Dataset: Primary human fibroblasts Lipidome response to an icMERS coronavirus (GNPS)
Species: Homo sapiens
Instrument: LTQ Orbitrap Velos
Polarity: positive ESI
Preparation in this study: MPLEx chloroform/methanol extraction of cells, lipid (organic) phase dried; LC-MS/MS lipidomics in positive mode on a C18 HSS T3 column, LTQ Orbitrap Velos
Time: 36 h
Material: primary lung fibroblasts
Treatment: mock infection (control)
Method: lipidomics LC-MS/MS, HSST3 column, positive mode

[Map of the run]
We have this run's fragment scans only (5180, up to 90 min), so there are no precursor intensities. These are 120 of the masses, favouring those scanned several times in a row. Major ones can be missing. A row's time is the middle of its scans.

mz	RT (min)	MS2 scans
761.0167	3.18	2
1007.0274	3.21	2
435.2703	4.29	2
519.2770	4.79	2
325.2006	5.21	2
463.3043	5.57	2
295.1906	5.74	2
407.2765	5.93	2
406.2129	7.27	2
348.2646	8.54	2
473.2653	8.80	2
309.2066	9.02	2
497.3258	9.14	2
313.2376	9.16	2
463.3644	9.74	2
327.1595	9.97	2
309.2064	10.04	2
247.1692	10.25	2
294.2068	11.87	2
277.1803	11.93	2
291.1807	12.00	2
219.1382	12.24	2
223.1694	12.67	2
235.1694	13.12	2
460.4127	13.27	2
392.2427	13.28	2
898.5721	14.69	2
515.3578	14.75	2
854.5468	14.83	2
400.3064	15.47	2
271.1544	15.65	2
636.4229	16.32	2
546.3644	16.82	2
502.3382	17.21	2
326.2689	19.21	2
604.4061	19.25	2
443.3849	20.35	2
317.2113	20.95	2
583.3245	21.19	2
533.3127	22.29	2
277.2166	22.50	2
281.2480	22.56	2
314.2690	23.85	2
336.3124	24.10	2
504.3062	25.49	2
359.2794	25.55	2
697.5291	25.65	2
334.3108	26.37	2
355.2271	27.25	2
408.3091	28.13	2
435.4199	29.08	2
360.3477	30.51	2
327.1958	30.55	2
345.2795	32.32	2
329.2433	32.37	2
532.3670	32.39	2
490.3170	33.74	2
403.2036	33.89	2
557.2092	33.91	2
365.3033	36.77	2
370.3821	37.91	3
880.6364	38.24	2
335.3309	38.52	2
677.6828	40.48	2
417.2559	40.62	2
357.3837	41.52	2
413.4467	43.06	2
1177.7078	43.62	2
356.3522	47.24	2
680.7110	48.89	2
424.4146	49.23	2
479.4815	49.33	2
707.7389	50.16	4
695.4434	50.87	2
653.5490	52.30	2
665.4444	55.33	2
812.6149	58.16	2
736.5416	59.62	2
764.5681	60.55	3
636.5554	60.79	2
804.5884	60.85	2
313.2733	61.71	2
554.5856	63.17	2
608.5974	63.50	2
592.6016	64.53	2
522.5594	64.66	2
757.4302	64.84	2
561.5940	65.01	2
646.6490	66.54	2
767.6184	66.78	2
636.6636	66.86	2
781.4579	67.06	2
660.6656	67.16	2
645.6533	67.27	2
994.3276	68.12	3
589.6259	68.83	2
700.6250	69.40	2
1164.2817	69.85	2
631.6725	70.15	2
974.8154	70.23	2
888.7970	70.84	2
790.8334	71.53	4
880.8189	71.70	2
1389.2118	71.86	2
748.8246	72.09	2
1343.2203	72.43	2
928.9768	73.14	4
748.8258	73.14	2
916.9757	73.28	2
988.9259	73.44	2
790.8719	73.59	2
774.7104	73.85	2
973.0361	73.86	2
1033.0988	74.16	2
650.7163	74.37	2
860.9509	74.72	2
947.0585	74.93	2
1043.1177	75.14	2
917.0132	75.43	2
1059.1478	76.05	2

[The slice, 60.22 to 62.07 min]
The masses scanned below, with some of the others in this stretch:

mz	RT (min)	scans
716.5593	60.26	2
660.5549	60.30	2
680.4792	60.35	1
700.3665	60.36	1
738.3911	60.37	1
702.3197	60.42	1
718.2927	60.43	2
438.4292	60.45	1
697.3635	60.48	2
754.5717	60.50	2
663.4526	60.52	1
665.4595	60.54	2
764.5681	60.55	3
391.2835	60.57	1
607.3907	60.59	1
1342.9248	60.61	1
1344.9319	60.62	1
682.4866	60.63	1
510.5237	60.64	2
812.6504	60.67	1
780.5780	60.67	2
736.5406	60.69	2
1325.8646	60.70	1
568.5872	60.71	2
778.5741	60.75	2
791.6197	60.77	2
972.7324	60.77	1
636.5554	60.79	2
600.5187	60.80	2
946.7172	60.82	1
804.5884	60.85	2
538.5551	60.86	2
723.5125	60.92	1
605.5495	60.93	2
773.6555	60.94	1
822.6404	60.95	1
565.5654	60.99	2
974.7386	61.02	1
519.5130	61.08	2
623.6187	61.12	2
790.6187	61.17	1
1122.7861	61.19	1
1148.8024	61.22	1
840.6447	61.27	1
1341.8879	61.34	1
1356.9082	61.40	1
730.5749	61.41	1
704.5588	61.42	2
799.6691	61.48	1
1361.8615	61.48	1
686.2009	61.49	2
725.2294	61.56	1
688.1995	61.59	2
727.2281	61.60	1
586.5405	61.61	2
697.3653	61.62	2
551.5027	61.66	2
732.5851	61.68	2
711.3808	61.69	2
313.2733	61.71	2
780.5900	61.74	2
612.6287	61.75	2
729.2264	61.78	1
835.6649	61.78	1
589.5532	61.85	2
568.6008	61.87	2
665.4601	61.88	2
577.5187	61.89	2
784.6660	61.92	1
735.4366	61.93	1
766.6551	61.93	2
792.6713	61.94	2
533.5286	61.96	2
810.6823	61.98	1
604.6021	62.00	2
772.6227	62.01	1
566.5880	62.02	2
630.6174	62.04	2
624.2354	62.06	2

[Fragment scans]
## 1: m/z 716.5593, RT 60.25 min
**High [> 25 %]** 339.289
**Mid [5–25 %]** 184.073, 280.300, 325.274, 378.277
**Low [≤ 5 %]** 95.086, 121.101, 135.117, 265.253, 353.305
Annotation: Ion C40H79NO7P+, likely [M+H]+ of C40H78NO7P; structure open. Class: Glycerophospholipids.
Peaks:
  353.305 C22H41O3+
  339.289 C21H39O3+
  325.274 C20H37O3+
  280.300 C19H38N+
  184.073 C5H15NO4P+

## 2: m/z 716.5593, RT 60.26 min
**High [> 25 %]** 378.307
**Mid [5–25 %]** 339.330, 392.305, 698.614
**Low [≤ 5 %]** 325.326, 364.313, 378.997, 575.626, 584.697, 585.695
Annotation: Ion C40H79NO7P+, likely [M+H]+ of C40H78NO7P; structure open. Class: Glycerophospholipids. This scan alone may not settle the call.

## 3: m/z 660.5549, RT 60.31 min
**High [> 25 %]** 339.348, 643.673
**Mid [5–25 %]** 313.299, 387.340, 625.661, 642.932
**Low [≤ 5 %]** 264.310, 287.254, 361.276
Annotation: Composition C41H74NO5+; not identified further. This scan alone may not settle the call. Much of the strong signal is not assigned to this ion.

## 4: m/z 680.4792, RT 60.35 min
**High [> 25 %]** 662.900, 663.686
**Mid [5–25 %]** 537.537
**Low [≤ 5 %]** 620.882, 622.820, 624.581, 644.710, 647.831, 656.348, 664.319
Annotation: Best ion formula, uncertain: C42H67NO4P+. This ion alone may not settle the call. Much of the strong signal is not assigned to this ion.

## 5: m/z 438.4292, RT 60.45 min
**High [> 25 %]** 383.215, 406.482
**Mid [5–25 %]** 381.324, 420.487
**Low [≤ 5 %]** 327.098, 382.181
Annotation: Best ion formula, uncertain: C28H56NO2+. This scan alone may not settle the call.

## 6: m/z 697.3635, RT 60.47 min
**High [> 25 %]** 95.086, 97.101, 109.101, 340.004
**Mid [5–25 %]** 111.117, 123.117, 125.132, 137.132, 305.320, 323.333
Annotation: Small ions: 137.132 C10H17+, 125.132 C9H17+, 123.117 C9H15+, 111.117 C8H15+, 109.101 C8H13+, 97.101 C7H13+, 95.086 C7H11+.

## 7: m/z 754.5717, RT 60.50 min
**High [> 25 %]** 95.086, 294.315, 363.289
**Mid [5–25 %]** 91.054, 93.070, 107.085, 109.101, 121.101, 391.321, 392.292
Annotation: Composition C43H81NO7P+; not identified further. Class: Glycerophospholipids.
Peaks:
  391.321 C25H43O3+
  363.289 C23H39O3+
  294.315 C20H40N+
  121.101 C9H13+
  109.101 C8H13+
  107.085 C8H11+
  95.086 C7H11+
  93.070 C7H9+
  91.054 C7H7+

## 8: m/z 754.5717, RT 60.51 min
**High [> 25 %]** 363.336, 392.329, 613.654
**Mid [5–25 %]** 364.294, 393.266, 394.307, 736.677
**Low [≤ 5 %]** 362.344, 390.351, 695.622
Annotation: Best ion formula, uncertain: C43H81NO7P+.
Peaks:
  394.307 C20H45NO4P+

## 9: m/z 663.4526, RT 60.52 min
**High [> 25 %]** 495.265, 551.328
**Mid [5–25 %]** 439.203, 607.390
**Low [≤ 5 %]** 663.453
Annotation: [M+H]+ of C42H63O4P; probably Tris(2,4-di-tert-butylphenyl)phosphate, CC(C)(C)c1ccc(OP(=O)(Oc2ccc(C(C)(C)C)cc2C(C)(C)C)Oc2ccc(C(C)(C)C)cc2C(C)(C)C)c(C(C)(C)C)c1 or a near isomer.
Candidates for C42H63O4P [M+H]+, with the chance of each:
  Tris(2,4-di-tert-butylphenyl)phosphate, CC(C)(C)c1ccc(OP(=O)(Oc2ccc(C(C)(C)C)cc2C(C)(C)C)Oc2ccc(C(C)(C)C)cc2C(C)(C)C)c(C(C)(C)C)c1 (0.40)
  tris(3,5-ditert-butylphenyl) phosphate, CC(C)(C)c1cc(OP(=O)(Oc2cc(C(C)(C)C)cc(C(C)(C)C)c2)Oc2cc(C(C)(C)C)cc(C(C)(C)C)c2)cc(C(C)(C)C)c1 (0.04)
  other (0.56)
Peaks:
  663.453 precursor
  607.390 C38H56O4P+
  551.328 C34H48O4P+
  495.265 C30H40O4P+
  439.203 C26H32O4P+

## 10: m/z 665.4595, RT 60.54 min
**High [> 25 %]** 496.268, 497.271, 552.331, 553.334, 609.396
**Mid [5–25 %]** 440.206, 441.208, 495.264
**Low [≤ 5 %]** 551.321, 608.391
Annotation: Best ion formula, uncertain: C42H64O4P+. What was isolated is the M+2 isotope of that ion.

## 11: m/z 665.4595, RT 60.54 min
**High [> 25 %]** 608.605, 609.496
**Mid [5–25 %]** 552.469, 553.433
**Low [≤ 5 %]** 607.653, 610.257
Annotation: Composition C42H64O4P+; not identified further. What was isolated is the M+2 isotope of that ion.

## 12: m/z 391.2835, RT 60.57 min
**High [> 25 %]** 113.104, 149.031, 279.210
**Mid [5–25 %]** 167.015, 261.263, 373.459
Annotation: Ion C24H39O4+, likely [M+H]+ of C24H38O4; structure open.

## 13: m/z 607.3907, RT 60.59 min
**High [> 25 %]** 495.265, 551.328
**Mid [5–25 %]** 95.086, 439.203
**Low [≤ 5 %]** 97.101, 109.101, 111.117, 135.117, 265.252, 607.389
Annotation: Ion C38H56O4P+, likely [M+H]+ of C38H55O4P; structure open.
Candidates for C38H55O4P [M+H]+, with the chance of each:
  CC(C)(C)c1ccc(OP(=O)(Oc2ccc(C(C)(C)C)cc2C(C)(C)C)Oc2ccc(C(C)(C)C)cc2C(C)(C)C)cc1 (in silico) (0.15)
  (2-tert-butylphenyl) bis(2,4-ditert-butylphenyl) phosphate, CC(C)(C)c1ccc(OP(=O)(Oc2ccccc2C(C)(C)C)Oc2ccc(C(C)(C)C)cc2C(C)(C)C)c(C(C)(C)C)c1 (0.06)
  other (0.79)
Peaks:
  607.389 precursor
  551.328 C34H48O4P+
  495.265 C30H40O4P+
  439.203 C26H32O4P+
  109.101 C8H13+
  97.101 C7H13+
  95.086 C7H11+

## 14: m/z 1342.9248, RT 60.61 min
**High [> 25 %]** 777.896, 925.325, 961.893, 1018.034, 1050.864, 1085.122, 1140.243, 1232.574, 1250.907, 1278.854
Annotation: Best ion formula, uncertain: C84H130NO8P2+. This ion alone may not settle the call. Much of the strong signal is not assigned to this ion.

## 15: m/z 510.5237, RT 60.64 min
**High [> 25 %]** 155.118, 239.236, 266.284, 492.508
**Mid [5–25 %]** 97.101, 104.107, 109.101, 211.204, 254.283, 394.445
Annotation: Ion C33H68NO2+, likely [M+H]+ of C33H67NO2; structure open.
Peaks:
  266.284 C18H36N+
  254.283 C17H36N+
  239.236 C16H31O+
  211.204 C14H27O+
  109.101 C8H13+
  104.107 C5H14NO+
  97.101 C7H13+

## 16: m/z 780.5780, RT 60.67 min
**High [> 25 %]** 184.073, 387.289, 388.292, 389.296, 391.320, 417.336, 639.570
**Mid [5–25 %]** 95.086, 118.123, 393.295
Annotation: Small ions: 118.123 C6H16NO+, 95.086 C7H11+.

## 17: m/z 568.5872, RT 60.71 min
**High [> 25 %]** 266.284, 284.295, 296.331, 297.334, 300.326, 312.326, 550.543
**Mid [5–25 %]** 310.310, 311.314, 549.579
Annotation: No annotation.

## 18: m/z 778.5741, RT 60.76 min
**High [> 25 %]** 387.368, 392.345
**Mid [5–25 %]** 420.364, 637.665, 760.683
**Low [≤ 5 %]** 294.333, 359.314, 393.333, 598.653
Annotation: Composition C45H81NO7P+; not identified further. This scan alone may not settle the call.
Peaks:
  420.364 C30H46N+

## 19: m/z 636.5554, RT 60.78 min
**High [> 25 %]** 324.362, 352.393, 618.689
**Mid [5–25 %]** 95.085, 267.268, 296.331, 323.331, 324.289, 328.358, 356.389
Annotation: Best ion formula, uncertain: C39H74NO5+.
Peaks:
  356.389 C23H50NO+
  352.393 C24H50N+
  328.358 C21H46NO+
  324.362 C22H46N+
  324.289 C20H38NO2+
  323.331 C22H43O+
  296.331 C20H42N+
  267.268 C18H35O+
  95.085 C7H11+

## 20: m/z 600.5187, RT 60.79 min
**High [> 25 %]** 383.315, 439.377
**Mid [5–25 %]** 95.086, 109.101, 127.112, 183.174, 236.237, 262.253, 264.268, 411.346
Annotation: Level 3: TG 32:0 | C35H66O6 | [M+NH4]+.
Peaks:
  439.377 C27H51O4+
  411.346 C25H47O4+
  383.315 C23H43O4+
  264.268 C18H34N+
  262.253 C18H32N+
  236.237 C16H30N+
  183.174 C12H23O+
  127.112 C8H15O+
  109.101 C8H13+
  95.086 C7H11+

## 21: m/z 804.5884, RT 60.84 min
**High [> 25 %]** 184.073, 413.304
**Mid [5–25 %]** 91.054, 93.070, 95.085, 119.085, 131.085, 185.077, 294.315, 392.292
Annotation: Composition C47H83NO7P+; not identified further. Class: Glycerophospholipids.
Peaks:
  294.315 C20H40N+
  184.073 C5H15NO4P+
  131.085 C10H11+
  119.085 C9H11+
  95.085 C7H11+
  93.070 C7H9+
  91.054 C7H7+

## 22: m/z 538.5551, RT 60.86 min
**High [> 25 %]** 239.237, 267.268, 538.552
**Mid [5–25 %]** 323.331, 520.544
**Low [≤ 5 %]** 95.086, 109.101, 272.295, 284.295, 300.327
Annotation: Composition C35H72NO2+; not identified further.
Peaks:
  538.552 precursor
  520.544 C35H70NO+
  323.331 C22H43O+
  300.327 C19H42NO+
  267.268 C18H35O+
  239.237 C16H31O+
  95.086 C7H11+

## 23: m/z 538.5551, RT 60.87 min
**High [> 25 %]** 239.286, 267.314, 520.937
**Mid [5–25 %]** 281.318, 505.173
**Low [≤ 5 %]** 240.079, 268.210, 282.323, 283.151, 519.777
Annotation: Best ion formula, uncertain: C35H72NO2+. Much of the strong signal is not assigned to this ion.

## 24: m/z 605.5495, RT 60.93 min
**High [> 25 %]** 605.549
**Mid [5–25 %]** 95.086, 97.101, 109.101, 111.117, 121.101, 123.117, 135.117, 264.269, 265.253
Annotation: Ion C39H73O4+, likely [M+H-H2O]+ of C39H74O5; structure open. Class: Glycerolipids.
Peaks:
  605.549 precursor
  265.253 C18H33O+
  135.117 C10H15+
  123.117 C9H15+
  121.101 C9H13+
  111.117 C8H15+
  109.101 C8H13+
  97.101 C7H13+
  95.086 C7H11+

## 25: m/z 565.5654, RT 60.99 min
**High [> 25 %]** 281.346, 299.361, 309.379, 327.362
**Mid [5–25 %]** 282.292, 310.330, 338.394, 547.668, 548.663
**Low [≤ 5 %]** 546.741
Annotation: Composition C36H73N2O2+; not identified further. This scan alone may not settle the call. Much of the strong signal is not assigned to this ion.

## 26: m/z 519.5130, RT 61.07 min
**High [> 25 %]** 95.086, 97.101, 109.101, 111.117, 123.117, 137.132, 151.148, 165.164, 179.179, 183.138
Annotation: Ion C35H67O2+, likely [M+H]+ of C35H66O2; structure open.
Candidates for C35H66O2 [M+H]+, with the chance of each:
  CCCCCCCCCCCCCCCCCCCCCCCCCCCCCCC1=CC(C)OC1=O (in silico) (0.12)
  other (0.88)
Peaks:
  183.138 C11H19O2+
  179.179 C13H23+
  165.164 C12H21+
  151.148 C11H19+
  137.132 C10H17+
  123.117 C9H15+
  111.117 C8H15+
  109.101 C8H13+
  97.101 C7H13+
  95.086 C7H11+

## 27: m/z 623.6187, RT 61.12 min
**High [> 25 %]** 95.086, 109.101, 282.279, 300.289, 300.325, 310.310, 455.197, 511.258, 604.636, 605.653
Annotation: Likely inorganic or metal-containing ion. This scan alone may not settle the call.

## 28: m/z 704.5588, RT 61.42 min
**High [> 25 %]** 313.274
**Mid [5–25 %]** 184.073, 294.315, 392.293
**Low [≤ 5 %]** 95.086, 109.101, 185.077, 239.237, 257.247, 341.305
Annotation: [M+H]+ of PE O-34:1, C39H78NO7P.
Peaks:
  392.293 C20H43NO4P+
  341.305 C21H41O3+
  313.274 C19H37O3+
  294.315 C20H40N+
  257.247 C16H33O2+
  184.073 C5H15NO4P+

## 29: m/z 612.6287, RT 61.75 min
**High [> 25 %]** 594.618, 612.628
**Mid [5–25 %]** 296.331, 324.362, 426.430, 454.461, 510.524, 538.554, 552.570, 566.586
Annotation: Best formula C39H81NO3 as [M+H]+; not identified further.
Peaks:
  612.628 precursor
  594.618 C39H80NO2+
  566.586 C37H76NO2+
  552.570 C36H74NO2+
  538.554 C35H72NO2+
  510.524 C33H68NO2+
  454.461 C29H60NO2+
  426.430 C27H56NO2+
  324.362 C22H46N+
  296.331 C20H42N+

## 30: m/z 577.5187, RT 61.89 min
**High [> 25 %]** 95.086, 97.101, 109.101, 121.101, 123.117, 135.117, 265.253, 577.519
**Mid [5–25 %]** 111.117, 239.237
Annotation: Composition C37H69O4+; not identified further. Class: Glycerolipids.
Peaks:
  577.519 precursor
  265.253 C18H33O+
  239.237 C16H31O+
  135.117 C10H15+
  123.117 C9H15+
  121.101 C9H13+
  111.117 C8H15+
  109.101 C8H13+
  97.101 C7H13+
  95.086 C7H11+

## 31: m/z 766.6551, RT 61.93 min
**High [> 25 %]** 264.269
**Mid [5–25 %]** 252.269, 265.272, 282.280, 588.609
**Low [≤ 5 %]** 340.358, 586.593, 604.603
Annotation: Ion C46H88NO7+, likely [M+H-H2O]+ of C46H89NO8; structure open. Class: Sphingolipids.
Peaks:
  588.609 C40H78NO+
  282.280 C18H36NO+
  264.269 C18H34N+
  252.269 C17H34N+

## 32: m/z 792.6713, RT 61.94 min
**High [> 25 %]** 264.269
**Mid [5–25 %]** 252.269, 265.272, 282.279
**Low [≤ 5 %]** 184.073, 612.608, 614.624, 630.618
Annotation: Ion C48H90NO7+, likely [M+H-H2O]+ of C48H91NO8; structure open. Class: Sphingolipids.
Peaks:
  614.624 C42H80NO+
  282.279 C18H36NO+
  264.269 C18H34N+
  252.269 C17H34N+

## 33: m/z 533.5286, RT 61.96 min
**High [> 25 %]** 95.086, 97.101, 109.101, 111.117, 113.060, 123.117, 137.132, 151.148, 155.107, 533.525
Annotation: Ion C36H69O2+, likely [M+H]+ of C36H68O2; structure open.
Peaks:
  533.525 precursor
  155.107 C9H15O2+
  151.148 C11H19+
  137.132 C10H17+
  123.117 C9H15+
  113.060 C6H9O2+
  111.117 C8H15+
  109.101 C8H13+
  97.101 C7H13+
  95.086 C7H11+

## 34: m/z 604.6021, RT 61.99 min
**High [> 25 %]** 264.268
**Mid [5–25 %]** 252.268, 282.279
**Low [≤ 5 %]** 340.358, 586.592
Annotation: Lipid: Cer 18:1;O2/22:0 (C40H79NO3, [M+H-H2O]+). Double-bond positions are not determined.
Peaks:
  282.279 C18H36NO+
  264.268 C18H34N+
  252.268 C17H34N+

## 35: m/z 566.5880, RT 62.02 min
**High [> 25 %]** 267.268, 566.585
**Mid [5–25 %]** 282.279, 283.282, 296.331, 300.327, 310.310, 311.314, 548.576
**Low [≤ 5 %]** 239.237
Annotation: Formula only (level 4): C37H75NO2, [M+H]+.
Peaks:
  566.585 precursor
  548.576 C37H74NO+
  310.310 C20H40NO+
  300.327 C19H42NO+
  296.331 C20H42N+
  282.279 C18H36NO+
  267.268 C18H35O+

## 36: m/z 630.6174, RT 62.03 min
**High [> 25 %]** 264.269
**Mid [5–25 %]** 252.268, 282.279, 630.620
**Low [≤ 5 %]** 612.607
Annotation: The fragments point to ceramide: Cer 18:1;O2/24:1, C42H81NO3, [M+H-H2O]+. Double-bond positions are not determined.
Peaks:
  630.620 precursor
  612.607 C42H78NO+
  282.279 C18H36NO+
  264.269 C18H34N+
  252.268 C17H34N+

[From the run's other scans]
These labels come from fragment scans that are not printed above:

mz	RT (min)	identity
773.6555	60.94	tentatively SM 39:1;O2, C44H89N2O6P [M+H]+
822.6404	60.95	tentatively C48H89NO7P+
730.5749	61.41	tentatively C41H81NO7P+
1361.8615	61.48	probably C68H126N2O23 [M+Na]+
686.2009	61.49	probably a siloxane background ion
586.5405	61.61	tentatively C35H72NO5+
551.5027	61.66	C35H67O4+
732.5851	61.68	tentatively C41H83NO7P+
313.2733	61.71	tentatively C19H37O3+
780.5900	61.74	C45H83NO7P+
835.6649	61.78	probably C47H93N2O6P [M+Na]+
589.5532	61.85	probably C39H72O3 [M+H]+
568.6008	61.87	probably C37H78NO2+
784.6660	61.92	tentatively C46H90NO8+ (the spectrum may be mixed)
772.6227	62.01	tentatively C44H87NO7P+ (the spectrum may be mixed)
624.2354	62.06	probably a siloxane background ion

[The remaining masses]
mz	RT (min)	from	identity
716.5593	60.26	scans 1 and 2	probably C40H78NO7P [M+H]+
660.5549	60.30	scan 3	probably C41H74NO5+ (the spectrum may be mixed)
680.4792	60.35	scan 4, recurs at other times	tentatively C42H67NO4P+ (the spectrum may be mixed) (perhaps background, or a peak's tail)
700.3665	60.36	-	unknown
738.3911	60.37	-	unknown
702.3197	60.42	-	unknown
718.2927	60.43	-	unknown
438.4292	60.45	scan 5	tentatively C28H56NO2+
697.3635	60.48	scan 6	unknown
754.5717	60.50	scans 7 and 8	C43H81NO7P+
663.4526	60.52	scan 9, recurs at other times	likely Tris(2,4-di-tert-butylphenyl)phosphate or an isomer, C42H63O4P [M+H]+, usually a lab contaminant (perhaps background, or a peak's tail)
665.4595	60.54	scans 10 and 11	perhaps an isotope peak of C42H64O4P+
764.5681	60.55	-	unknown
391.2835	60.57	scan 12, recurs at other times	probably C24H38O4 [M+H]+ (perhaps background, or a peak's tail)
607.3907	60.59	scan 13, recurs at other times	probably C38H55O4P [M+H]+ (perhaps background, or a peak's tail)
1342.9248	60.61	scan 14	tentatively C84H130NO8P2+ (the spectrum may be mixed)
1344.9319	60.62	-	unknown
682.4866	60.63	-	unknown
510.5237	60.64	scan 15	probably C33H67NO2 [M+H]+
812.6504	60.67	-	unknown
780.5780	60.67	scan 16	unknown
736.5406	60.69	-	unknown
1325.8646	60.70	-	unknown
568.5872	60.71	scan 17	unknown
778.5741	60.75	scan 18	probably C45H81NO7P+
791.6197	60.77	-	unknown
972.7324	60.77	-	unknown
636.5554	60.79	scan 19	tentatively C39H74NO5+
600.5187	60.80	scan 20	TG 32:0, C35H66O6 [M+NH4]+
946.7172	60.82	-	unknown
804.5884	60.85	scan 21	C47H83NO7P+
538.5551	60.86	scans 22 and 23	C35H72NO2+
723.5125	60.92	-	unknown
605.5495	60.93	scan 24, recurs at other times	probably C39H74O5 [M+H-H2O]+ (perhaps background, or a peak's tail)
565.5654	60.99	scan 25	probably C36H73N2O2+ (the spectrum may be mixed)
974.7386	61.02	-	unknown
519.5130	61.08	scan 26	probably C35H66O2 [M+H]+
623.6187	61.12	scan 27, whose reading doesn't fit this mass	unknown
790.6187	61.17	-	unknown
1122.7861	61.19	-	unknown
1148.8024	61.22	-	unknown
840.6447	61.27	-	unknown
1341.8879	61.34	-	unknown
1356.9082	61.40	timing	probably [M+NH4]+ of the molecule that gives 1361.8615 (C68H126N2O23)
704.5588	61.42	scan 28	PE O-34:1, C39H78NO7P [M+H]+
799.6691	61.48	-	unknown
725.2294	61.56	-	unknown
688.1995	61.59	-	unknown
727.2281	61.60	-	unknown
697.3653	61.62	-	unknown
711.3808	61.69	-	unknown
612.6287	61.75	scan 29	probably C39H81NO3 [M+H]+
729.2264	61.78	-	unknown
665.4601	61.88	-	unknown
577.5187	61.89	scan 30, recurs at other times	C37H69O4+ (perhaps background, or a peak's tail)
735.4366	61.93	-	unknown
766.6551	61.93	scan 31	probably C46H89NO8 [M+H-H2O]+
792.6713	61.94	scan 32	probably C48H91NO8 [M+H-H2O]+
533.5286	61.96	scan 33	probably C36H68O2 [M+H]+
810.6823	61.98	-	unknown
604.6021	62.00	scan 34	Cer 18:1;O2/22:0, C40H79NO3 [M+H-H2O]+
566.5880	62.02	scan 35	probably C37H75NO2 [M+H]+
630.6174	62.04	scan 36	Cer 18:1;O2/24:1, C42H81NO3 [M+H-H2O]+

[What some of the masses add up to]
- At 61.48 min, 2 masses probably come from one molecule, C68H126N2O23: 1361.8615 [M+Na]+ and 1356.9082 [M+NH4]+.